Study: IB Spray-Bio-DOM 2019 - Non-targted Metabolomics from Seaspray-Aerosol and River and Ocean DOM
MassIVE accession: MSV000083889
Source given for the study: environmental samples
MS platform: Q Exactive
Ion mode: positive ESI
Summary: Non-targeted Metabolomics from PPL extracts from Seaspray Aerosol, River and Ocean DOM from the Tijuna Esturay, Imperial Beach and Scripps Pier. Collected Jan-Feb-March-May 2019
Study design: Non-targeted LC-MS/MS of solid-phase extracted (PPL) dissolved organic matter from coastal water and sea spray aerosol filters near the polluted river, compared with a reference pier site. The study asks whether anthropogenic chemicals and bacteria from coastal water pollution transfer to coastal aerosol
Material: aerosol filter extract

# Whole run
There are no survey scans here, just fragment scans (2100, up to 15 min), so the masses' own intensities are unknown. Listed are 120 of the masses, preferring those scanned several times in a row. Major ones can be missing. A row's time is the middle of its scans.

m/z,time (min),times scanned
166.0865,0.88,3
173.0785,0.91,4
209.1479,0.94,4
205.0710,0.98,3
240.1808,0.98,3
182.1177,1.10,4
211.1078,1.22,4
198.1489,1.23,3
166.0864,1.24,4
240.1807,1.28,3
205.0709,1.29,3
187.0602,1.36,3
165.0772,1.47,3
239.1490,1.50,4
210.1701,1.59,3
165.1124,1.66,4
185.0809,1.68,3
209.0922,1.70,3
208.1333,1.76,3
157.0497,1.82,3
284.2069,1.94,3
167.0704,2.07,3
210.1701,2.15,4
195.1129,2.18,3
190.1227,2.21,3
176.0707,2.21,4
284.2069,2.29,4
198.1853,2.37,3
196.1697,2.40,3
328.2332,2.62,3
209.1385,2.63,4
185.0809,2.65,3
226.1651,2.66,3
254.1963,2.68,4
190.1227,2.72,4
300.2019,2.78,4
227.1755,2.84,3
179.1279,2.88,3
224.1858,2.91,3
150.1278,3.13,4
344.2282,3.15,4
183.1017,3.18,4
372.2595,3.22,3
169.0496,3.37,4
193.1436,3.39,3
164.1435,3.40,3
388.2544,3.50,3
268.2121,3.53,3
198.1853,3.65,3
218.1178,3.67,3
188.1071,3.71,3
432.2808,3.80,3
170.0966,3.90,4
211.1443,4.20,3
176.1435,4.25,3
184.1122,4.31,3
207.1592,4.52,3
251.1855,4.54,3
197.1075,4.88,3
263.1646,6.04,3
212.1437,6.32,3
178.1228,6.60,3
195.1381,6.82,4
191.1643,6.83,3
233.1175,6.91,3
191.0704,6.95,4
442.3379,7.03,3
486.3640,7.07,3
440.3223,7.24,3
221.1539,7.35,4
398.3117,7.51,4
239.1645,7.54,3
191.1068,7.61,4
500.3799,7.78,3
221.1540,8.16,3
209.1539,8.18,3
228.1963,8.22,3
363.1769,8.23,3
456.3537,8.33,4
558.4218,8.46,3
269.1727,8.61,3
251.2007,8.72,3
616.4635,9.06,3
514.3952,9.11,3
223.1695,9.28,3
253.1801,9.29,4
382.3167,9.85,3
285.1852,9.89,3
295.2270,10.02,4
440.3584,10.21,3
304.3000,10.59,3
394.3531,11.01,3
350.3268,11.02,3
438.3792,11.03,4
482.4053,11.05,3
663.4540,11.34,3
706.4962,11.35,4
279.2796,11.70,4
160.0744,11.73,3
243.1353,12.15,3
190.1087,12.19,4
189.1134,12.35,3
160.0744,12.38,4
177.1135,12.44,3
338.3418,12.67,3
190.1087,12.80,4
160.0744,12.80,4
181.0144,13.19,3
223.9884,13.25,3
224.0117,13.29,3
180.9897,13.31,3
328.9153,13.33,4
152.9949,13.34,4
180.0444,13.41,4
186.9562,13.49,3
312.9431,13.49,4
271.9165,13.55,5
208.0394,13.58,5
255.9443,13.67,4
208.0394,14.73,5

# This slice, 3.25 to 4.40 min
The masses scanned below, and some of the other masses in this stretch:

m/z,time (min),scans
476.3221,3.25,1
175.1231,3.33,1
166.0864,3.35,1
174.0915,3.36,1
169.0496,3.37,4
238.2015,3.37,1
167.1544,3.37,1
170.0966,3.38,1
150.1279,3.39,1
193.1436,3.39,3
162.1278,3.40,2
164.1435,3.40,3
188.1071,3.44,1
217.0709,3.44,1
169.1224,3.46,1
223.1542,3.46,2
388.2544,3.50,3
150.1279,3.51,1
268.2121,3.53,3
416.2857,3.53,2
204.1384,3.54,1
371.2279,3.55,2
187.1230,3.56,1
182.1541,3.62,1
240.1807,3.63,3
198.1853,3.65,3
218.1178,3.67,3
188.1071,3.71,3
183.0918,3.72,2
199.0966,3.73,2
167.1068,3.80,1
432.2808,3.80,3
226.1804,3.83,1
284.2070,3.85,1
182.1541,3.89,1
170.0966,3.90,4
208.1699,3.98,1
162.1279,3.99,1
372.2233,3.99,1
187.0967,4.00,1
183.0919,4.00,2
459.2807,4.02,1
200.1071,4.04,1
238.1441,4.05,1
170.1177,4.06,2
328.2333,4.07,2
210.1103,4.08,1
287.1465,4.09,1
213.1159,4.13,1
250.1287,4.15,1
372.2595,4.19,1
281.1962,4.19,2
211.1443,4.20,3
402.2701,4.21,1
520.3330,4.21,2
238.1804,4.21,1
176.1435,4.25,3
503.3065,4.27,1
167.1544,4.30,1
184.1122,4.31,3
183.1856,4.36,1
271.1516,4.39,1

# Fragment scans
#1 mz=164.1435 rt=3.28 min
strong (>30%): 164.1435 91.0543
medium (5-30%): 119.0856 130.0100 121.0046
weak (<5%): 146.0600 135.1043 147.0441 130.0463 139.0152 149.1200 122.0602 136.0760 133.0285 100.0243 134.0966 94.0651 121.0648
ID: Ion formula C11H18N+; adduct and structure open. Estimated probability 1.00. Likely class: Benzene and substituted derivatives.
Peaks:
  91.0543 C7H7+
  119.0856 C9H11+
  164.1435 precursor

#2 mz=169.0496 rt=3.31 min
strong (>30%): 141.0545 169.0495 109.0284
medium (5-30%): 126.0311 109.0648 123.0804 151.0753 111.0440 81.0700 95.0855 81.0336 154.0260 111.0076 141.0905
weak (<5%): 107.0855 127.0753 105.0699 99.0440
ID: Likely formula C8H8O4 ([M+H]+, ion C8H9O4+). Estimated probability 0.81.
Peaks:
  81.0336 C5H5O+
  81.0700 C6H9+
  109.0284 C6H5O2+
  111.0076 C5H3O3+
  111.0440 C6H7O2+
  126.0311 C6H6O3+•
  141.0545 C7H9O3+
  169.0495 precursor

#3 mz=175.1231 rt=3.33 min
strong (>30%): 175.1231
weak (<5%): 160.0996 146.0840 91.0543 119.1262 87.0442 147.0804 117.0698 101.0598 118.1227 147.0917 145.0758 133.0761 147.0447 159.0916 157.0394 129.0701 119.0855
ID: Likely formula C11H14N2 ([M+H]+, ion C11H15N2+). Estimated probability 0.90.
Peaks:
  91.0543 C7H7+
  117.0698 C9H9+
  119.0855 C9H11+
  129.0701 C10H9+
  133.0761 C8H9N2+
  145.0758 C9H9N2+
  146.0840 C9H10N2+•
  147.0917 C9H11N2+
  159.0916 C10H11N2+
  160.0996 C10H12N2+•
  175.1231 precursor

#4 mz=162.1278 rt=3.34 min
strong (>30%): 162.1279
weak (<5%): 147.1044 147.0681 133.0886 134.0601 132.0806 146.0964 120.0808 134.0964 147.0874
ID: Ion formula C11H16N+; adduct and structure open. Estimated probability 0.98.
Chance of each structure for C11H15N [M+H]+:
  CCc1cncc2c1CCC2C (in silico), p=0.10
  other, p=0.90
Peaks:
  120.0808 C8H10N+
  132.0806 C9H10N+
  134.0964 C9H12N+
  146.0964 C10H12N+
  147.1044 C10H13N+•
  162.1279 precursor

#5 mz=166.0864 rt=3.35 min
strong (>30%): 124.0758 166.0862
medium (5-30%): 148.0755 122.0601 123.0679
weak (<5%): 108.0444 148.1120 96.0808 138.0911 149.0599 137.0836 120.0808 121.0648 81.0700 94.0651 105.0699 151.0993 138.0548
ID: Ion formula C9H12NO2+; adduct and structure open. Estimated probability 0.99.
Peaks:
  108.0444 C6H6NO+
  122.0601 C7H8NO+
  124.0758 C7H10NO+
  148.0755 C9H10NO+
  166.0862 precursor

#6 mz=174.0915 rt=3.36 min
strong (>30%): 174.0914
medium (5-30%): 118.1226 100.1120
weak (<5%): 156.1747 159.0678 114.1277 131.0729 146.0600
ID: Ion formula probably C11H12NO+.

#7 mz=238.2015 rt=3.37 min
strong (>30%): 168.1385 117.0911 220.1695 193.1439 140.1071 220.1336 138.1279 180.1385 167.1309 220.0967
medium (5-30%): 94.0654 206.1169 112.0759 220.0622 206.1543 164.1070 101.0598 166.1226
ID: Ion formula probably C11H28NO4+. This spectrum alone may not be enough to confirm it.

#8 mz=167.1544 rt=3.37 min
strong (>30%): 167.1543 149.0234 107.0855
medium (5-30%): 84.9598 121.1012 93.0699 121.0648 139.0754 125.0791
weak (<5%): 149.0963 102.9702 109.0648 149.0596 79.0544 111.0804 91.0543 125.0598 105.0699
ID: Ion formula C10H19N2+; adduct and structure open. This ion alone may not settle the call.

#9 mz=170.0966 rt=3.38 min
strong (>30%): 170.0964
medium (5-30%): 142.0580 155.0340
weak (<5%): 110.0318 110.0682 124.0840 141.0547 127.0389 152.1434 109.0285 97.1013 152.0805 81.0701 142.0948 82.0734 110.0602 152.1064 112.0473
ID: Ion formula C12H12N+; adduct and structure open. This ion alone may not settle the call.

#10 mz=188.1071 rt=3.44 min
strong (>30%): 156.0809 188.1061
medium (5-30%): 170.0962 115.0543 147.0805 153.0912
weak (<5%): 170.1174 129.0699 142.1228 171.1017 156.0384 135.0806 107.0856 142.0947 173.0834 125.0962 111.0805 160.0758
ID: Ion formula C12H14NO+; adduct and structure open. Estimated probability 0.98.
Peaks:
  115.0543 C9H7+
  147.0805 C10H11O+
  156.0809 C11H10N+
  170.0962 C12H12N+
  188.1061 precursor

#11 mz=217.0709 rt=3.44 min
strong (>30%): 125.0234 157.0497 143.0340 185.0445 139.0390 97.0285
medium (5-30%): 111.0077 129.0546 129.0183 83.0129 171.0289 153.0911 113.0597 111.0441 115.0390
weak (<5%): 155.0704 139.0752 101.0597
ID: Likely formula C9H12O6 ([M+H]+, ion C9H13O6+). Estimated probability 0.89.
Peaks:
  83.0129 C4H3O2+
  97.0285 C5H5O2+
  111.0077 C5H3O3+
  111.0441 C6H7O2+
  113.0597 C6H9O2+
  115.0390 C5H7O3+
  125.0234 C6H5O3+
  129.0183 C5H5O4+
  129.0546 C6H9O3+
  139.0390 C7H7O3+
  143.0340 C6H7O4+
  157.0497 C7H9O4+
  171.0289 C7H7O5+
  185.0445 C8H9O5+

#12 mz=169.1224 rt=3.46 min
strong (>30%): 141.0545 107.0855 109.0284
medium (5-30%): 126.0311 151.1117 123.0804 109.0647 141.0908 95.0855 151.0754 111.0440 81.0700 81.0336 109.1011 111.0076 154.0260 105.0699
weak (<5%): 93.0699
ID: Likely formula C10H16O2 ([M+H]+, ion C10H17O2+). Estimated probability 0.96.
Peaks:
  81.0336 C5H5O+
  81.0700 C6H9+
  93.0699 C7H9+
  95.0855 C7H11+
  105.0699 C8H9+
  107.0855 C8H11+
  109.0647 C7H9O+
  109.1011 C8H13+
  111.0440 C6H7O2+
  123.0804 C8H11O+
  141.0908 C8H13O2+
  151.1117 C10H15O+

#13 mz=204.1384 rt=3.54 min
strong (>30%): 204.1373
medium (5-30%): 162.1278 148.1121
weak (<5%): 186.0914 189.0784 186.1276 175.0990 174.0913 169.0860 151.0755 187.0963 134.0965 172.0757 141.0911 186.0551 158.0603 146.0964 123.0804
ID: Ion formula C13H18NO+; adduct and structure open. Estimated probability 0.99.
Peaks:
  123.0804 C8H11O+
  134.0965 C9H12N+
  146.0964 C10H12N+
  148.1121 C10H14N+
  162.1278 C11H16N+
  174.0913 C11H12NO+
  175.0990 C11H13NO+•
  186.1276 C13H16N+
  204.1373 precursor

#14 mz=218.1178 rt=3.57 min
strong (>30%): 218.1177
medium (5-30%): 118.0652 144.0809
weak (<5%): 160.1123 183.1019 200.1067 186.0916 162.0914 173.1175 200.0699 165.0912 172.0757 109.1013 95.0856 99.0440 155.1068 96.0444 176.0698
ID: Likely formula C13H15NO2 ([M+H]+, ion C13H16NO2+). Estimated probability 0.76.
Peaks:
  109.1013 C8H13+
  118.0652 C8H8N+
  144.0809 C10H10N+
  160.1123 C11H14N+
  162.0914 C10H12NO+
  165.0912 C10H13O2+
  172.0757 C11H10NO+
  186.0916 C12H12NO+
  200.1067 C13H14NO+
  218.1177 precursor

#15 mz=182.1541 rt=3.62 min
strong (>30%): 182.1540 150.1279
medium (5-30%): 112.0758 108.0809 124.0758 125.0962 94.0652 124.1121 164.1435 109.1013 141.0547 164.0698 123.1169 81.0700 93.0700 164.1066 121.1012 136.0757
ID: Ion formula C11H20NO+; adduct and structure open. Estimated probability 0.99.
Peaks:
  81.0700 C6H9+
  93.0700 C7H9+
  94.0652 C6H8N+
  108.0809 C7H10N+
  109.1013 C8H13+
  112.0758 C6H10NO+
  123.1169 C9H15+
  124.0758 C7H10NO+
  124.1121 C8H14N+
  125.0962 C8H13O+
  150.1279 C10H16N+
  164.1435 C11H18N+
  182.1540 precursor

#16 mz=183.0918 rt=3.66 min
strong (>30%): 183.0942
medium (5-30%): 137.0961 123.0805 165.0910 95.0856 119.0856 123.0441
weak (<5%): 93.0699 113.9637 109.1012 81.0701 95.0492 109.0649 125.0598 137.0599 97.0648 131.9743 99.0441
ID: By mass alone: 119.0856 C9H11+, 109.1012 C8H13+, 95.0856 C7H11+, 93.0699 C7H9+, 81.0701 C6H9+.

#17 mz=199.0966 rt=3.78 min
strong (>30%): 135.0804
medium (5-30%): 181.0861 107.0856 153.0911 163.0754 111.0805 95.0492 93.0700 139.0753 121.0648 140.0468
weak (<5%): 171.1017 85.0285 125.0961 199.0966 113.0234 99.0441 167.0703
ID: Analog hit: Hydroxyphenyllactic acid | O=C(O)C(O)Cc1ccc(O)cc1 | [M+H]+ | delta +16.0313 | +CH4. Formula C10H14O4, [M+H]+. The formula is firmer than the structure.
Peaks:
  85.0285 C4H5O2+
  93.0700 C7H9+
  95.0492 C6H7O+
  107.0856 C8H11+
  111.0805 C7H11O+
  121.0648 C8H9O+
  125.0961 C8H13O+
  135.0804 C9H11O+
  139.0753 C8H11O2+
  153.0911 C9H13O2+
  163.0754 C10H11O2+
  181.0861 C10H13O3+
  199.0966 precursor

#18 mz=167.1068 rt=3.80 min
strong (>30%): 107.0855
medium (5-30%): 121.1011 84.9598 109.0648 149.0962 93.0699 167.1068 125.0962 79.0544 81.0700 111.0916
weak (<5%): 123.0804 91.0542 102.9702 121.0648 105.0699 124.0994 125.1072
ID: Ion formula C10H15O2+; adduct and structure open. Estimated probability 1.00.
Peaks:
  79.0544 C6H7+
  81.0700 C6H9+
  91.0542 C7H7+
  93.0699 C7H9+
  105.0699 C8H9+
  107.0855 C8H11+
  109.0648 C7H9O+
  121.0648 C8H9O+
  123.0804 C8H11O+
  125.0962 C8H13O+
  149.0962 C10H13O+
  167.1068 precursor

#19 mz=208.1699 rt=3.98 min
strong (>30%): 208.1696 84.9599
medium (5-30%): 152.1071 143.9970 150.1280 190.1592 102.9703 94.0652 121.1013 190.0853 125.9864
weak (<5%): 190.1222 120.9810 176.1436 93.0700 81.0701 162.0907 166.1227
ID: Ion formula probably C13H22NO+.

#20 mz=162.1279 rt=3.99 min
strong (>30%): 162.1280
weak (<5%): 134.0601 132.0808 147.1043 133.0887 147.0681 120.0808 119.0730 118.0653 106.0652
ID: Ion formula C11H16N+; adduct and structure open. Estimated probability 0.98.
Chance of each structure for C11H15N [M+H]+:
  CCc1cncc2c1CCC2C (in silico), p=0.10
  other, p=0.90
Peaks:
  106.0652 C7H8N+
  118.0653 C8H8N+
  119.0730 C8H9N+•
  120.0808 C8H10N+
  132.0808 C9H10N+
  147.1043 C10H13N+•
  162.1280 precursor

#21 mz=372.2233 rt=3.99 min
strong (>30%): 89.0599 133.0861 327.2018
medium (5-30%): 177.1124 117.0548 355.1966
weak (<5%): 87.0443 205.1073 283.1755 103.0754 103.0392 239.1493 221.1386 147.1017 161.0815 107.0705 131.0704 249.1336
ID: Likely formula C15H30O9 ([M+NH4]+, ion C15H34NO9+). Estimated probability 0.97. Likely class: Carboxylic acids and derivatives.
Chance of each structure for C15H30O9 [M+NH4]+:
  O=C(O)CCOCCOCCOCCOCCOCCOCCO, p=0.43
  COC(=O)COCCOCCOCCOCCOCCOCCO, p=0.09
  other, p=0.48
Peaks:
  87.0443 C4H7O2+
  89.0599 C4H9O2+
  117.0548 C5H9O3+
  133.0861 C6H13O3+
  177.1124 C8H17O4+
  283.1755 C12H27O7+
  327.2018 C14H31O8+
  355.1966 C15H31O9+

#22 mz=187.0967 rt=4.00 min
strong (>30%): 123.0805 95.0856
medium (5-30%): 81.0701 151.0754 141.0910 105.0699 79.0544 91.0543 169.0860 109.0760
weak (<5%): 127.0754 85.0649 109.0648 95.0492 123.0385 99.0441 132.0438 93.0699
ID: Likely formula C9H14O4 ([M+H]+, ion C9H15O4+). Estimated probability 0.88.
Peaks:
  79.0544 C6H7+
  81.0701 C6H9+
  91.0543 C7H7+
  95.0856 C7H11+
  105.0699 C8H9+
  123.0805 C8H11O+
  127.0754 C7H11O2+
  141.0910 C8H13O2+
  151.0754 C9H11O2+
  169.0860 C9H13O3+

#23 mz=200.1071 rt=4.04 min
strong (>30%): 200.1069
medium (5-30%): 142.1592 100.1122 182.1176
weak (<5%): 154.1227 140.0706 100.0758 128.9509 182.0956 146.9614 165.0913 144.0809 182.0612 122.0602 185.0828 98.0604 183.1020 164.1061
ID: Likely formula C13H13NO ([M+H]+, ion C13H14NO+).

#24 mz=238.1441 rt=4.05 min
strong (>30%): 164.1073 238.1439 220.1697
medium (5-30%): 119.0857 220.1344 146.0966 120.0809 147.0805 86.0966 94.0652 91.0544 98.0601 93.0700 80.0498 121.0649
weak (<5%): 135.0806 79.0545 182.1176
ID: Ion formula C13H20NO3+; adduct and structure open. Estimated probability 1.00.
Peaks:
  79.0545 C6H7+
  80.0498 C5H6N+
  86.0966 C5H12N+
  91.0544 C7H7+
  93.0700 C7H9+
  94.0652 C6H8N+
  98.0601 C5H8NO+
  119.0857 C9H11+
  120.0809 C8H10N+
  121.0649 C8H9O+
  135.0806 C9H11O+
  146.0966 C10H12N+
  147.0805 C10H11O+
  164.1073 C10H14NO+
  220.1344 C13H18NO2+
  238.1439 precursor

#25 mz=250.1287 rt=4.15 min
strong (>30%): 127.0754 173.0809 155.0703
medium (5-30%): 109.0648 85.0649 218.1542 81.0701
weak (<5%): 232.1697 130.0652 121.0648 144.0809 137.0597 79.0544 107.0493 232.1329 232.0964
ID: Likely formula C10H16O6 ([M+NH4]+, ion C10H20NO6+). Estimated probability 0.98. Likely class: Carboxylic acids and derivatives.
Chance of each structure for C10H16O6 [M+NH4]+:
  4-acetyloxyoctanedioic acid, CC(=O)OC(CCCC(=O)O)CCC(=O)O, p=0.10
  other, p=0.90
Peaks:
  81.0701 C6H9+
  85.0649 C5H9O+
  109.0648 C7H9O+
  127.0754 C7H11O2+
  155.0703 C8H11O3+
  173.0809 C8H13O4+

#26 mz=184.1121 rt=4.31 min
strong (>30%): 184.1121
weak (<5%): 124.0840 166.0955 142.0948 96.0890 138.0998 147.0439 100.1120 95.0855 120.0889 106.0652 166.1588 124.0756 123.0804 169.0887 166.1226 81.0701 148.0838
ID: Neutral losses: C6H6 to 106.0652. By mass alone: 106.0652 C7H8N+.

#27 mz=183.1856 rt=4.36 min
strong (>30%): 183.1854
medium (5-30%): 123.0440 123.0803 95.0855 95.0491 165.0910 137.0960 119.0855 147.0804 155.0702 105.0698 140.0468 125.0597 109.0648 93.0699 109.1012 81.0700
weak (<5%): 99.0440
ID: Ion formula probably C11H23N2+. This scan alone may not settle the call.

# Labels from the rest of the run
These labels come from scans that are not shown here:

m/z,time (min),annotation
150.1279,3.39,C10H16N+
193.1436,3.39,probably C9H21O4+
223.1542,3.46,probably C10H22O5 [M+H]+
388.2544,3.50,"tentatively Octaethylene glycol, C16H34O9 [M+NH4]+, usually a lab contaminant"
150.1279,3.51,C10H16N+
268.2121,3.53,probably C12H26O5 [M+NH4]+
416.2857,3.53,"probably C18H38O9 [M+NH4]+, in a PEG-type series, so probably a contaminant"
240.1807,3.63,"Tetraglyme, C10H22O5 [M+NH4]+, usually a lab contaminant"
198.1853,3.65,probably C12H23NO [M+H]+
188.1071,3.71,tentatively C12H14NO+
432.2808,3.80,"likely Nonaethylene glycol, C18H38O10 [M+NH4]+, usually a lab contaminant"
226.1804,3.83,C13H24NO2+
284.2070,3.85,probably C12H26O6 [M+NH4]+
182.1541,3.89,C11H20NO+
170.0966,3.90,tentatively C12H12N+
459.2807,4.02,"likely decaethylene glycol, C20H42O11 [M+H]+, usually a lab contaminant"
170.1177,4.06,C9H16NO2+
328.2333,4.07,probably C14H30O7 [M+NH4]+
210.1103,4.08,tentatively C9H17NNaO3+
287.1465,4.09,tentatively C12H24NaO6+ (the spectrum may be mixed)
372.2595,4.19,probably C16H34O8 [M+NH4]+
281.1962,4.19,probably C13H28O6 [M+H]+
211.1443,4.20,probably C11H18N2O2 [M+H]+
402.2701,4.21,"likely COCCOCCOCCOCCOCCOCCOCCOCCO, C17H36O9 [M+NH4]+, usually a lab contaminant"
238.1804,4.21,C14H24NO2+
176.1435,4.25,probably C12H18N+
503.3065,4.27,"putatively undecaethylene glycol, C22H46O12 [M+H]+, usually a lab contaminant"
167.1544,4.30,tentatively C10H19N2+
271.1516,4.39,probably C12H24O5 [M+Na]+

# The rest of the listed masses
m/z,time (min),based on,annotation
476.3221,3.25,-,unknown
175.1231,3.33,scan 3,probably C11H14N2 [M+H]+
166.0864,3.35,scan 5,C9H12NO2+
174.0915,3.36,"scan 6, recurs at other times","tentatively C11H12NO+ (perhaps background, or a peak's tail)"
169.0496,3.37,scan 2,probably C8H8O4 [M+H]+
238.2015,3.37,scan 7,tentatively C11H28NO4+
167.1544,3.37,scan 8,probably C10H19N2+
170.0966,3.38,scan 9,probably C12H12N+
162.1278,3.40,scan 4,C11H16N+
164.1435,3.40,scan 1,C11H18N+
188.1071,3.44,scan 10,C12H14NO+
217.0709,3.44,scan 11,probably C9H12O6 [M+H]+
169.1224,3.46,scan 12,probably C10H16O2 [M+H]+
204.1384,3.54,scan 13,C13H18NO+
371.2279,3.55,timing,"probably [M+H]+ of the molecule that gives 388.2544 (tentatively Octaethylene glycol), usually a lab contaminant"
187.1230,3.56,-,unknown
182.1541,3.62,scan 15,C11H20NO+
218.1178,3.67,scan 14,probably C13H15NO2 [M+H]+
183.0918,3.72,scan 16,unknown
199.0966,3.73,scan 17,probably C10H14O4 [M+H]+
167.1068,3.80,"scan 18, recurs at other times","C10H15O2+ (perhaps background, or a peak's tail)"
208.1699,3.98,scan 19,tentatively C13H22NO+
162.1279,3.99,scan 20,C11H16N+
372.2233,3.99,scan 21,probably C15H30O9 [M+NH4]+
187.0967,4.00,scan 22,probably C9H14O4 [M+H]+
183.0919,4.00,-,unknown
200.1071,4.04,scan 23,probably C13H13NO [M+H]+
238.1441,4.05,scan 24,C13H20NO3+
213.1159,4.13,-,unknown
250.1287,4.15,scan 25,probably C10H16O6 [M+NH4]+
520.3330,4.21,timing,"probably [M+NH4]+ of the molecule that gives 503.3065 (putatively undecaethylene glycol), usually a lab contaminant"
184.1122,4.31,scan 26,unknown
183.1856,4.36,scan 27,tentatively C11H23N2+

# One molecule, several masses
- At 3.50 min, 2 masses probably come from one molecule, tentatively Octaethylene glycol (C16H34O9), usually a lab contaminant: 388.2544 [M+NH4]+ and 371.2279 [M+H]+.
- At 4.27 min, 2 masses probably come from one molecule, putatively undecaethylene glycol (C22H46O12), usually a lab contaminant: 503.3065 [M+H]+ and 520.3330 [M+NH4]+.